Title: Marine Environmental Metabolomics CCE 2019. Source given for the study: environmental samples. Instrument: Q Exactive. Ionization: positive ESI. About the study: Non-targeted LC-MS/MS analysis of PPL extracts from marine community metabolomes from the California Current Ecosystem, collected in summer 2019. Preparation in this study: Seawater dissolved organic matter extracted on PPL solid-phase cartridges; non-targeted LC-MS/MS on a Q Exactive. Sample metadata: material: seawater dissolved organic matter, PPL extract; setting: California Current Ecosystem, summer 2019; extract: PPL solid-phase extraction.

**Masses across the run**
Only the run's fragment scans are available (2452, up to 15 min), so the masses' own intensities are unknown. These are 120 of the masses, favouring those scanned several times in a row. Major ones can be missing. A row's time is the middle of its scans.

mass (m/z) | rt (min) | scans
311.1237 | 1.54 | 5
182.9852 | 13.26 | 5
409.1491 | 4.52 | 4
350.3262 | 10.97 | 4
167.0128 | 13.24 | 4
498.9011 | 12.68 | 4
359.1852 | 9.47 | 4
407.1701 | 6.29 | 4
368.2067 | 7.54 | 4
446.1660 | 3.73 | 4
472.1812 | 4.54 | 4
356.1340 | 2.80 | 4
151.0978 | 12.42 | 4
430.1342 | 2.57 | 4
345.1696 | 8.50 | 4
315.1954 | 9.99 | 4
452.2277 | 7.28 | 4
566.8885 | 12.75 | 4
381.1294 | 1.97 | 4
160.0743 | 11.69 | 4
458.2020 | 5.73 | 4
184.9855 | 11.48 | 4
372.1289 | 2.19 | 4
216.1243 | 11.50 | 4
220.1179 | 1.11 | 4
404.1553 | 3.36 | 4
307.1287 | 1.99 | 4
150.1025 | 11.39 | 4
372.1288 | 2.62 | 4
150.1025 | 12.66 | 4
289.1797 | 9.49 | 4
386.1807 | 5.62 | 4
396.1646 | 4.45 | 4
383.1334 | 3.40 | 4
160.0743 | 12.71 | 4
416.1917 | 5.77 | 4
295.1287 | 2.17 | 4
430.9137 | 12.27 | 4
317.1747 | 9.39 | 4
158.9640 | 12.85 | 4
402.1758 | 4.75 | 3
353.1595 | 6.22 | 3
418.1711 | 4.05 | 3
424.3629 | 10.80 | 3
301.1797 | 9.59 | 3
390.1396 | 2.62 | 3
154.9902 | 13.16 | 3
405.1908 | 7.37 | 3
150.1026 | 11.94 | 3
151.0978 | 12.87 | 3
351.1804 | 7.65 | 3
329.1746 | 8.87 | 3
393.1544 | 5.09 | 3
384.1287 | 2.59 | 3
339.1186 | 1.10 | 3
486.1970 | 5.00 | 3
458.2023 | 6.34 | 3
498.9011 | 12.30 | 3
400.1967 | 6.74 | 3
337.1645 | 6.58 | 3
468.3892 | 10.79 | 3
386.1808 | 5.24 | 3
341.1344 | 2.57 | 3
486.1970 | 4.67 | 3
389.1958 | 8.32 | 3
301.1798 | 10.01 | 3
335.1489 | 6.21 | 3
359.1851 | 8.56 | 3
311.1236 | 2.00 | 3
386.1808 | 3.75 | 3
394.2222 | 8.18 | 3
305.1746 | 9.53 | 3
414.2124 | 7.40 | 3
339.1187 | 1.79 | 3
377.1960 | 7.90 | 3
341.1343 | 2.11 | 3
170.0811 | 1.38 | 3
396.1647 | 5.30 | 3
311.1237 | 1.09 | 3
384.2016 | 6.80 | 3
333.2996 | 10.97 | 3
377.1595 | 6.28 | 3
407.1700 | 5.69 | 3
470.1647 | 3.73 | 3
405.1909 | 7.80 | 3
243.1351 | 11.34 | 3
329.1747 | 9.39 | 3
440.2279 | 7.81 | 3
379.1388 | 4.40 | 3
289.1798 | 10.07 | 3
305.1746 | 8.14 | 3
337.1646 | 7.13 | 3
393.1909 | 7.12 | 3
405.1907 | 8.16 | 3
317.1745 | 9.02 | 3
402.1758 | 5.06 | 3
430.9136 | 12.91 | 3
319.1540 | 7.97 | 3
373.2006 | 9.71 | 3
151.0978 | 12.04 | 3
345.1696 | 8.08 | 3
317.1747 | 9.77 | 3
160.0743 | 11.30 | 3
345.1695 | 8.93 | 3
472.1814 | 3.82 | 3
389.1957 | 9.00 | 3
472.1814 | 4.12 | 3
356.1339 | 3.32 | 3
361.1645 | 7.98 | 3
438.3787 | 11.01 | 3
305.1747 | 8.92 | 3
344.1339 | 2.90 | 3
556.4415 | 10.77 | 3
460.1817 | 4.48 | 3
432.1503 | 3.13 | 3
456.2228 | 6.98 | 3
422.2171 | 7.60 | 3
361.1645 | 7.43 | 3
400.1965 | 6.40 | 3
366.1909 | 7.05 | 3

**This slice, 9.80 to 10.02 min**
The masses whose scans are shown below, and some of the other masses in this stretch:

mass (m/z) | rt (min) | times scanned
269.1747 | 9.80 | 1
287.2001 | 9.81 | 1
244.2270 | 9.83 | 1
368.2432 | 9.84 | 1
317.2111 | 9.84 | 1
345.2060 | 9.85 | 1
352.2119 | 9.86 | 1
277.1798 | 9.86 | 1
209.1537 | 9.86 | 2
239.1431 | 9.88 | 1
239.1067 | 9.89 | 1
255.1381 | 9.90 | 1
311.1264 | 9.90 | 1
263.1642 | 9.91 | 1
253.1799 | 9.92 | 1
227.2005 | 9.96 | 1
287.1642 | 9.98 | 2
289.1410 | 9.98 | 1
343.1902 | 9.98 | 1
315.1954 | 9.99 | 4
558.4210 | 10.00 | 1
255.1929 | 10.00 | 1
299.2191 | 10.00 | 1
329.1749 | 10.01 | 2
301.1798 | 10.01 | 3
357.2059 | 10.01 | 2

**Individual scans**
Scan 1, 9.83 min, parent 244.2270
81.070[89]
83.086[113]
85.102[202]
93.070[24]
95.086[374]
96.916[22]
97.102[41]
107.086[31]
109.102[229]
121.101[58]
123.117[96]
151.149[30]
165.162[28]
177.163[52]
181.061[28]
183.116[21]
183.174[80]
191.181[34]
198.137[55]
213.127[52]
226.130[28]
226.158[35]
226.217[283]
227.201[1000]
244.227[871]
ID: [M+H]+ of C14H29NO2; a weak lead is N-lauroylethanolamine, CCCCCCCCCCCC(=O)NCCO or something close to it. (p = 0.51). Class: Organonitrogen compounds.
Peak formulas, by exact mass:
244.227 C14H30NO2+ (precursor)
227.201 C14H27O2+ loss of NH3
226.217 C14H28NO+ loss of H2O
183.174 C12H23O+ loss of C2H7NO
123.117 C9H15+
121.101 C9H13+
109.102 C8H13+
97.102 C7H13+
95.086 C7H11+
85.102 C6H13+
83.086 C6H11+
81.070 C6H9+

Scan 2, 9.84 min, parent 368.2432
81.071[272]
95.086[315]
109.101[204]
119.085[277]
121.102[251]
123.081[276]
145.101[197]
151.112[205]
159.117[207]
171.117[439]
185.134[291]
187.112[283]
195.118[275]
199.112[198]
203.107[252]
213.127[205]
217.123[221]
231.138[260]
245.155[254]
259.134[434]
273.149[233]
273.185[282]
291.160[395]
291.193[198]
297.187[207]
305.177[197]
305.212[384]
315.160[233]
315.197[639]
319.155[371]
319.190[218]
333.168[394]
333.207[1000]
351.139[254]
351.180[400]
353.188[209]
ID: Ion C20H34NO5+, likely [M+NH4]+ of C20H30O5; structure open. (p = 0.94).
Peak formulas, by exact mass:
333.207 C20H29O4+ loss of H2O + NH3
315.197 C20H27O3+ loss of 2 H2O + NH3
305.212 C19H29O3+ loss of CH5NO2
291.160 C17H23O4+
273.185 C18H25O2+
273.149 C17H21O3+
199.112 C14H15O+
195.118 C15H15+
187.112 C13H15O+
185.134 C14H17+
171.117 C13H15+
159.117 C12H15+
151.112 C10H15O+
145.101 C11H13+
123.081 C8H11O+
121.102 C9H13+
119.085 C9H11+
109.101 C8H13+
95.086 C7H11+
81.071 C6H9+

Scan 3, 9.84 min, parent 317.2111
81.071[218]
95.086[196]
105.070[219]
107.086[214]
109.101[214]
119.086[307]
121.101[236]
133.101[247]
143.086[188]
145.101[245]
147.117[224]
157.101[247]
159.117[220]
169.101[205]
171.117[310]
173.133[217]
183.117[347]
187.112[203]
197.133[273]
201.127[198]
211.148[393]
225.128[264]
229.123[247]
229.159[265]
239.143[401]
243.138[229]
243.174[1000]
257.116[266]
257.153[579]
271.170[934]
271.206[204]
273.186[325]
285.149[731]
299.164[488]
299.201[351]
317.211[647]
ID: The ion is C20H29O3+. (p = 1.00).
Peak formulas, by exact mass:
317.211 C20H29O3+ (precursor)
299.201 C20H27O2+ loss of H2O
273.186 C18H25O2+ loss of C2H4O
271.206 C19H27O+ loss of CH2O2
271.170 C18H23O2+ loss of C2H6O
257.153 C17H21O2+ loss of C3H8O
243.174 C17H23O+ loss of C3H6O2
243.138 C16H19O2+ loss of C4H10O
239.143 C17H19O+
229.159 C16H21O+ loss of C4H8O2
229.123 C15H17O2+ loss of C5H12O
211.148 C16H19+
201.127 C14H17O+
197.133 C15H17+
187.112 C13H15O+
183.117 C14H15+
173.133 C13H17+
171.117 C13H15+
169.101 C13H13+
159.117 C12H15+
147.117 C11H15+
145.101 C11H13+
143.086 C11H11+
133.101 C10H13+
121.101 C9H13+
119.086 C9H11+
109.101 C8H13+
107.086 C8H11+
105.070 C8H9+
95.086 C7H11+
81.071 C6H9+

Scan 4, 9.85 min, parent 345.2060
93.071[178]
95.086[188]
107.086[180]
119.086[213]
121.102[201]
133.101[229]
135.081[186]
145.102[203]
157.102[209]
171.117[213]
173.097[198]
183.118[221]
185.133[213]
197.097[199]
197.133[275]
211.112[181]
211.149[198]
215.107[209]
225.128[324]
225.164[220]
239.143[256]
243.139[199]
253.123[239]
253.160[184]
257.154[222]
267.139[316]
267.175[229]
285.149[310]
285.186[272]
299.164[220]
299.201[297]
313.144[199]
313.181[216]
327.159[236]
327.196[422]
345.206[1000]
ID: The ion is C21H29O4+. (p = 0.99).
Peak formulas, by exact mass:
345.206 C21H29O4+ (precursor)
327.196 C21H27O3+ loss of H2O
313.181 C20H25O3+ loss of CH4O
299.201 C20H27O2+ loss of CH2O2
299.164 C19H23O3+ loss of C2H6O
285.186 C19H25O2+ loss of C2H4O2
285.149 C18H21O3+ loss of C3H8O
267.175 C19H23O+ loss of C2H6O3
267.139 C18H19O2+
257.154 C17H21O2+ loss of C4H8O2
253.160 C18H21O+ loss of C3H8O3
243.139 C16H19O2+
239.143 C17H19O+
225.164 C17H21+
225.128 C16H17O+
215.107 C14H15O2+
211.149 C16H19+
211.112 C15H15O+
197.133 C15H17+
197.097 C14H13O+
185.133 C14H17+
183.118 C14H15+
171.117 C13H15+
145.102 C11H13+
135.081 C9H11O+
133.101 C10H13+
121.102 C9H13+
119.086 C9H11+
107.086 C8H11+
95.086 C7H11+
93.071 C7H9+

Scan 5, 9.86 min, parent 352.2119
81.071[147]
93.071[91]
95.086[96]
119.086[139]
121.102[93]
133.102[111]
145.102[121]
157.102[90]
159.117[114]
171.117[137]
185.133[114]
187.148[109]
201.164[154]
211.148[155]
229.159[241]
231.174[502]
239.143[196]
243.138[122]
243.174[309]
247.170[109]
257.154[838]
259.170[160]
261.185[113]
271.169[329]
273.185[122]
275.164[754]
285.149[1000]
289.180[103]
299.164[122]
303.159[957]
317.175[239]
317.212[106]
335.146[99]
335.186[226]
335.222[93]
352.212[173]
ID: The ion is C19H30NO5+. (p = 1.00).
Peak formulas, by exact mass:
352.212 C19H30NO5+ (precursor)
335.186 C19H27O5+ loss of NH3
317.175 C19H25O4+ loss of H2O + NH3
303.159 C18H23O4+
299.164 C19H23O3+ loss of 2 H2O + NH3
289.180 C18H25O3+ loss of CH5NO2
285.149 C18H21O3+
275.164 C17H23O3+ loss of C2H7NO2
273.185 C18H25O2+ loss of CH5NO3
271.169 C18H23O2+
261.185 C17H25O2+ loss of C2H5NO3
259.170 C17H23O2+ loss of C2H7NO3
257.154 C17H21O2+
247.170 C16H23O2+
243.138 C16H19O2+
239.143 C17H19O+
231.174 C16H23O+
229.159 C16H21O+
211.148 C16H19+
201.164 C15H21+
187.148 C14H19+
185.133 C14H17+
171.117 C13H15+
159.117 C12H15+
145.102 C11H13+
133.102 C10H13+
121.102 C9H13+
119.086 C9H11+
95.086 C7H11+
93.071 C7H9+
81.071 C6H9+

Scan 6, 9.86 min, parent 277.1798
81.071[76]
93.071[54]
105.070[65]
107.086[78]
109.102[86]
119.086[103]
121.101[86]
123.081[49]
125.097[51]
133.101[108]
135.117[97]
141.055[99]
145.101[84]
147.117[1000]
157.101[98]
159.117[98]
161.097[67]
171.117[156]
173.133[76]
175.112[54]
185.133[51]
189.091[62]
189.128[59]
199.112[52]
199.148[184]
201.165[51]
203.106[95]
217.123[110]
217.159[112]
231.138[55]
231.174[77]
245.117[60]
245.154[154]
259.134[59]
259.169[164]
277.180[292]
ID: The ion is C17H25O3+. (p = 1.00).
Peak formulas, by exact mass:
277.180 C17H25O3+ (precursor)
245.154 C16H21O2+ loss of CH4O
231.174 C16H23O+ loss of CH2O2
231.138 C15H19O2+ loss of C2H6O
217.159 C15H21O+ loss of C2H4O2
217.123 C14H17O2+ loss of C3H8O
203.106 C13H15O2+ loss of C4H10O
201.165 C15H21+ loss of C2H4O3
199.148 C15H19+ loss of C2H6O3
199.112 C14H15O+
189.128 C13H17O+ loss of C4H8O2
189.091 C12H13O2+ loss of C5H12O
185.133 C14H17+ loss of C3H8O3
175.112 C12H15O+
173.133 C13H17+
171.117 C13H15+
161.097 C11H13O+
159.117 C12H15+
147.117 C11H15+
145.101 C11H13+
141.055 C7H9O3+
135.117 C10H15+
133.101 C10H13+
125.097 C8H13O+
123.081 C8H11O+
121.101 C9H13+
119.086 C9H11+
109.102 C8H13+
107.086 C8H11+
105.070 C8H9+
93.071 C7H9+
81.071 C6H9+

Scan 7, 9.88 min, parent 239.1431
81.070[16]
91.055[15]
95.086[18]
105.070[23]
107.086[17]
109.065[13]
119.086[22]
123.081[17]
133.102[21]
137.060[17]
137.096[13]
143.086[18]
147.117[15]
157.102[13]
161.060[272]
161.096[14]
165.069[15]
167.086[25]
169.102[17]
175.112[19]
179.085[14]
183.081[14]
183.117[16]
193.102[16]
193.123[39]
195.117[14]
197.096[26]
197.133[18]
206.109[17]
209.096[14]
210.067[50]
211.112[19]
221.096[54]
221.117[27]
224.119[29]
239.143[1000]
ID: Tentative composition C17H19O+. This scan alone may not settle the call.

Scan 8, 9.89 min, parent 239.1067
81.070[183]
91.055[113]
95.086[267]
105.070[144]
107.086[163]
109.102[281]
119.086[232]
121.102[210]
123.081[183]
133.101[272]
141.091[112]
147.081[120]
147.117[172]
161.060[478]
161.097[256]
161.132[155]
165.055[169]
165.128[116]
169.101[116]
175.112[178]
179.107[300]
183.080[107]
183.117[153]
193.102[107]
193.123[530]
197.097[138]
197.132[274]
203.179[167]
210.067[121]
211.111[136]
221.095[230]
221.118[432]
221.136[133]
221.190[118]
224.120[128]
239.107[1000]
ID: Tentative composition C16H15O2+.

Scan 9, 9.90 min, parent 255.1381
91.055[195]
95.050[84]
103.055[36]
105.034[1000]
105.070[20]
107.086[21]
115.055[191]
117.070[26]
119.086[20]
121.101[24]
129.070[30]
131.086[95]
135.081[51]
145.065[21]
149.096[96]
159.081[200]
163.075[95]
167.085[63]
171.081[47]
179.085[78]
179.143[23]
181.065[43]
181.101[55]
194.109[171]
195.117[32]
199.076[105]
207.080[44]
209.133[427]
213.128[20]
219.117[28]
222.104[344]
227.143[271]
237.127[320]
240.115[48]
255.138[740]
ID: The ion is C17H19O2+. (p = 1.00).
Peak formulas, by exact mass:
255.138 C17H19O2+ (precursor)
237.127 C17H17O+ loss of H2O
227.143 C16H19O+ loss of CO
222.104 C16H14O+•
209.133 C16H17+ loss of CH2O2
207.080 C15H11O+
199.076 C13H11O2+ loss of C4H8
194.109 C15H14+•
181.065 C13H9O+ loss of C4H10O
179.085 C14H11+ loss of C3H8O2
171.081 C12H11O+ loss of C5H8O
167.085 C13H11+ loss of C4H8O2
163.075 C10H11O2+ loss of C7H8
159.081 C11H11O+ loss of C6H8O
149.096 C10H13O+
135.081 C9H11O+
131.086 C10H11+
115.055 C9H7+
105.034 C7H5O+
95.050 C6H7O+
91.055 C7H7+

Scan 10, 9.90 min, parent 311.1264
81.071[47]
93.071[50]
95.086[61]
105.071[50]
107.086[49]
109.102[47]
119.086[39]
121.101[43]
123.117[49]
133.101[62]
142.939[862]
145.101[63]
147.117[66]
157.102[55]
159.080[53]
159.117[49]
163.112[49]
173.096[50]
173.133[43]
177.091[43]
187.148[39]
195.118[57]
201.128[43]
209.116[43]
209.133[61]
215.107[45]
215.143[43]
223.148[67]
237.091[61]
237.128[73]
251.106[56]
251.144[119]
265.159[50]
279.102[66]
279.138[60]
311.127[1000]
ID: Tentative composition C19H19O4+. Possibly formed in the source.

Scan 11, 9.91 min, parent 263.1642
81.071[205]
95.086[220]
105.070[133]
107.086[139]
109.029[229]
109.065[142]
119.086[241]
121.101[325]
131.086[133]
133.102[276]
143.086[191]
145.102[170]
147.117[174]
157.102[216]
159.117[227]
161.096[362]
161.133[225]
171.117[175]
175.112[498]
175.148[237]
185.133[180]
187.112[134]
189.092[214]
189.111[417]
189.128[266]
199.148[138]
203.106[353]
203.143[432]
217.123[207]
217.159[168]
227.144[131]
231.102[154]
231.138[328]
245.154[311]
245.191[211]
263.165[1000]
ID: The ion is C16H23O3+. (p = 1.00).
Peak formulas, by exact mass:
263.165 C16H23O3+ (precursor)
245.154 C16H21O2+ loss of H2O
231.138 C15H19O2+ loss of CH4O
227.144 C16H19O+ loss of 2 H2O
217.159 C15H21O+ loss of CH2O2
217.123 C14H17O2+ loss of C2H6O
203.143 C14H19O+ loss of C2H4O2
203.106 C13H15O2+ loss of C3H8O
199.148 C15H19+ loss of CH2O2 + H2O
189.128 C13H17O+ loss of C3H6O2
189.092 C12H13O2+ loss of C4H10O
187.112 C13H15O+ loss of C3H8O2
185.133 C14H17+ loss of C2H6O3
175.148 C13H19+ loss of C3H4O3
175.112 C12H15O+ loss of C4H8O2
171.117 C13H15+ loss of C3H8O3
161.133 C12H17+
161.096 C11H13O+
159.117 C12H15+
147.117 C11H15+
145.102 C11H13+
143.086 C11H11+
133.102 C10H13+
131.086 C10H11+
121.101 C9H13+
119.086 C9H11+
109.065 C7H9O+
109.029 C6H5O2+
107.086 C8H11+
105.070 C8H9+
95.086 C7H11+
81.071 C6H9+

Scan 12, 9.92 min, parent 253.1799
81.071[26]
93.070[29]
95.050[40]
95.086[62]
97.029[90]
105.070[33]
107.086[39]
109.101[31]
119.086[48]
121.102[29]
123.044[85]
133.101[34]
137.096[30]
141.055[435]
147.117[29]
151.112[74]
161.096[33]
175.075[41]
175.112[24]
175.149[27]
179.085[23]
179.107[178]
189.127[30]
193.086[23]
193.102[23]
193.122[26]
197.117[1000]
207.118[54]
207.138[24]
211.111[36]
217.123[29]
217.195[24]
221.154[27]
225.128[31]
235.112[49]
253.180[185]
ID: Ion C15H25O3+, likely [M+H]+ of C15H24O3; structure open. (p = 0.93).
Peak formulas, by exact mass:
253.180 C15H25O3+ (precursor)
197.117 C11H17O3+ loss of C4H8
179.107 C11H15O2+ loss of C4H10O
151.112 C10H15O+
141.055 C7H9O3+
123.044 C7H7O2+
119.086 C9H11+
97.029 C5H5O2+
95.086 C7H11+
95.050 C6H7O+

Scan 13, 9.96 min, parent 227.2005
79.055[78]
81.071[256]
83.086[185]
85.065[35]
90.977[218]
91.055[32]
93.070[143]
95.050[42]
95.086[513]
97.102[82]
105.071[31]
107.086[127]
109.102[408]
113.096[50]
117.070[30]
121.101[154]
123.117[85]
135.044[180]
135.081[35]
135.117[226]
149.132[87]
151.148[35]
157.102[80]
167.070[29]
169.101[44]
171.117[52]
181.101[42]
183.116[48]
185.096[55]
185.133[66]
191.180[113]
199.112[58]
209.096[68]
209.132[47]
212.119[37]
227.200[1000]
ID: The ion is C14H27O2+. (p = 1.00).
Peak formulas, by exact mass:
227.200 C14H27O2+ (precursor)
191.180 C14H23+ loss of 2 H2O
151.148 C11H19+ loss of C3H8O2
149.132 C11H17+
123.117 C9H15+
121.101 C9H13+
113.096 C7H13O+
109.102 C8H13+
107.086 C8H11+
105.071 C8H9+
97.102 C7H13+
95.086 C7H11+
95.050 C6H7O+
93.070 C7H9+
91.055 C7H7+
85.065 C5H9O+
83.086 C6H11+
81.071 C6H9+
79.055 C6H7+

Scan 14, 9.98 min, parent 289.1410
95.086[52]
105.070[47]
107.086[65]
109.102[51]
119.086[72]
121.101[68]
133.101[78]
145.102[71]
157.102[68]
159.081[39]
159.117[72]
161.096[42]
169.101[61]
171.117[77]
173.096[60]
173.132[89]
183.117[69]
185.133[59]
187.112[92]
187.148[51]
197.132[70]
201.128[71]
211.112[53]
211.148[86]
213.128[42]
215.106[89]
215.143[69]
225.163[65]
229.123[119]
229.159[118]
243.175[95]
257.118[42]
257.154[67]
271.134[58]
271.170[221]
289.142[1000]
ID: Ion C15H22NaO4+, likely [M+Na]+ of C15H22O4; structure open. (p = 0.93).
Peak formulas, by exact mass:
289.142 C15H22NaO4+ (precursor)
229.123 C15H17O2+
215.143 C15H19O+
215.106 C14H15O2+
213.128 C15H17O+
211.112 C15H15O+
201.128 C14H17O+
197.132 C15H17+
187.148 C14H19+
187.112 C13H15O+
185.133 C14H17+
183.117 C14H15+
173.132 C13H17+
171.117 C13H15+
169.101 C13H13+
161.096 C11H13O+
159.117 C12H15+
159.081 C11H11O+
145.102 C11H13+
133.101 C10H13+
121.101 C9H13+
119.086 C9H11+
109.102 C8H13+
107.086 C8H11+
105.070 C8H9+
95.086 C7H11+

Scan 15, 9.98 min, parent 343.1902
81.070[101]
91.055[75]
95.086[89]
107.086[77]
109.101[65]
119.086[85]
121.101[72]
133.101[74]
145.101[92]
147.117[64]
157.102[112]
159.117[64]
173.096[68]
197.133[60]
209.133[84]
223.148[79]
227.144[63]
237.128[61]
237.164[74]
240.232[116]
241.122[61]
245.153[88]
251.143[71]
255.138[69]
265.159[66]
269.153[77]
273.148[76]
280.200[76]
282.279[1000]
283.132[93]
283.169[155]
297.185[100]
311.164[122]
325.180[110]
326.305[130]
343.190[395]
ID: The ion is C21H27O4+.

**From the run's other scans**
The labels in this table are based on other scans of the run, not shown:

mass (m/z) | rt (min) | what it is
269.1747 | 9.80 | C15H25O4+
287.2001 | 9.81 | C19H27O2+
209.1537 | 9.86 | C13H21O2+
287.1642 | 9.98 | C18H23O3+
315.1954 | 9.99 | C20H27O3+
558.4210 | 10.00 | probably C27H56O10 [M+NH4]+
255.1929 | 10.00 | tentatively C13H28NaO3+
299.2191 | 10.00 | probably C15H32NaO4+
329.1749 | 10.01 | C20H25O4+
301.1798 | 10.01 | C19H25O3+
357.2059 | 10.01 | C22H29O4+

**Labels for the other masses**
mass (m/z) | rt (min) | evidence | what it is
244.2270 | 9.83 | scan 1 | tentatively N-lauroylethanolamine or an isomer, C14H29NO2 [M+H]+
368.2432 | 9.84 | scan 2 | probably C20H30O5 [M+NH4]+
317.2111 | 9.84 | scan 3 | C20H29O3+
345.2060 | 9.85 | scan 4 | C21H29O4+
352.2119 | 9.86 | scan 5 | C19H30NO5+
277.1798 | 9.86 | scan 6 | C17H25O3+
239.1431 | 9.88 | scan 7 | tentatively C17H19O+
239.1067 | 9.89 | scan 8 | tentatively C16H15O2+
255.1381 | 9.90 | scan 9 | C17H19O2+
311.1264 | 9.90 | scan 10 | tentatively C19H19O4+
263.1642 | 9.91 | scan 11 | C16H23O3+
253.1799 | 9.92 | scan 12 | probably C15H24O3 [M+H]+
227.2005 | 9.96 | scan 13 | C14H27O2+
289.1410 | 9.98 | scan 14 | probably C15H22O4 [M+Na]+
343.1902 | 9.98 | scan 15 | probably C21H27O4+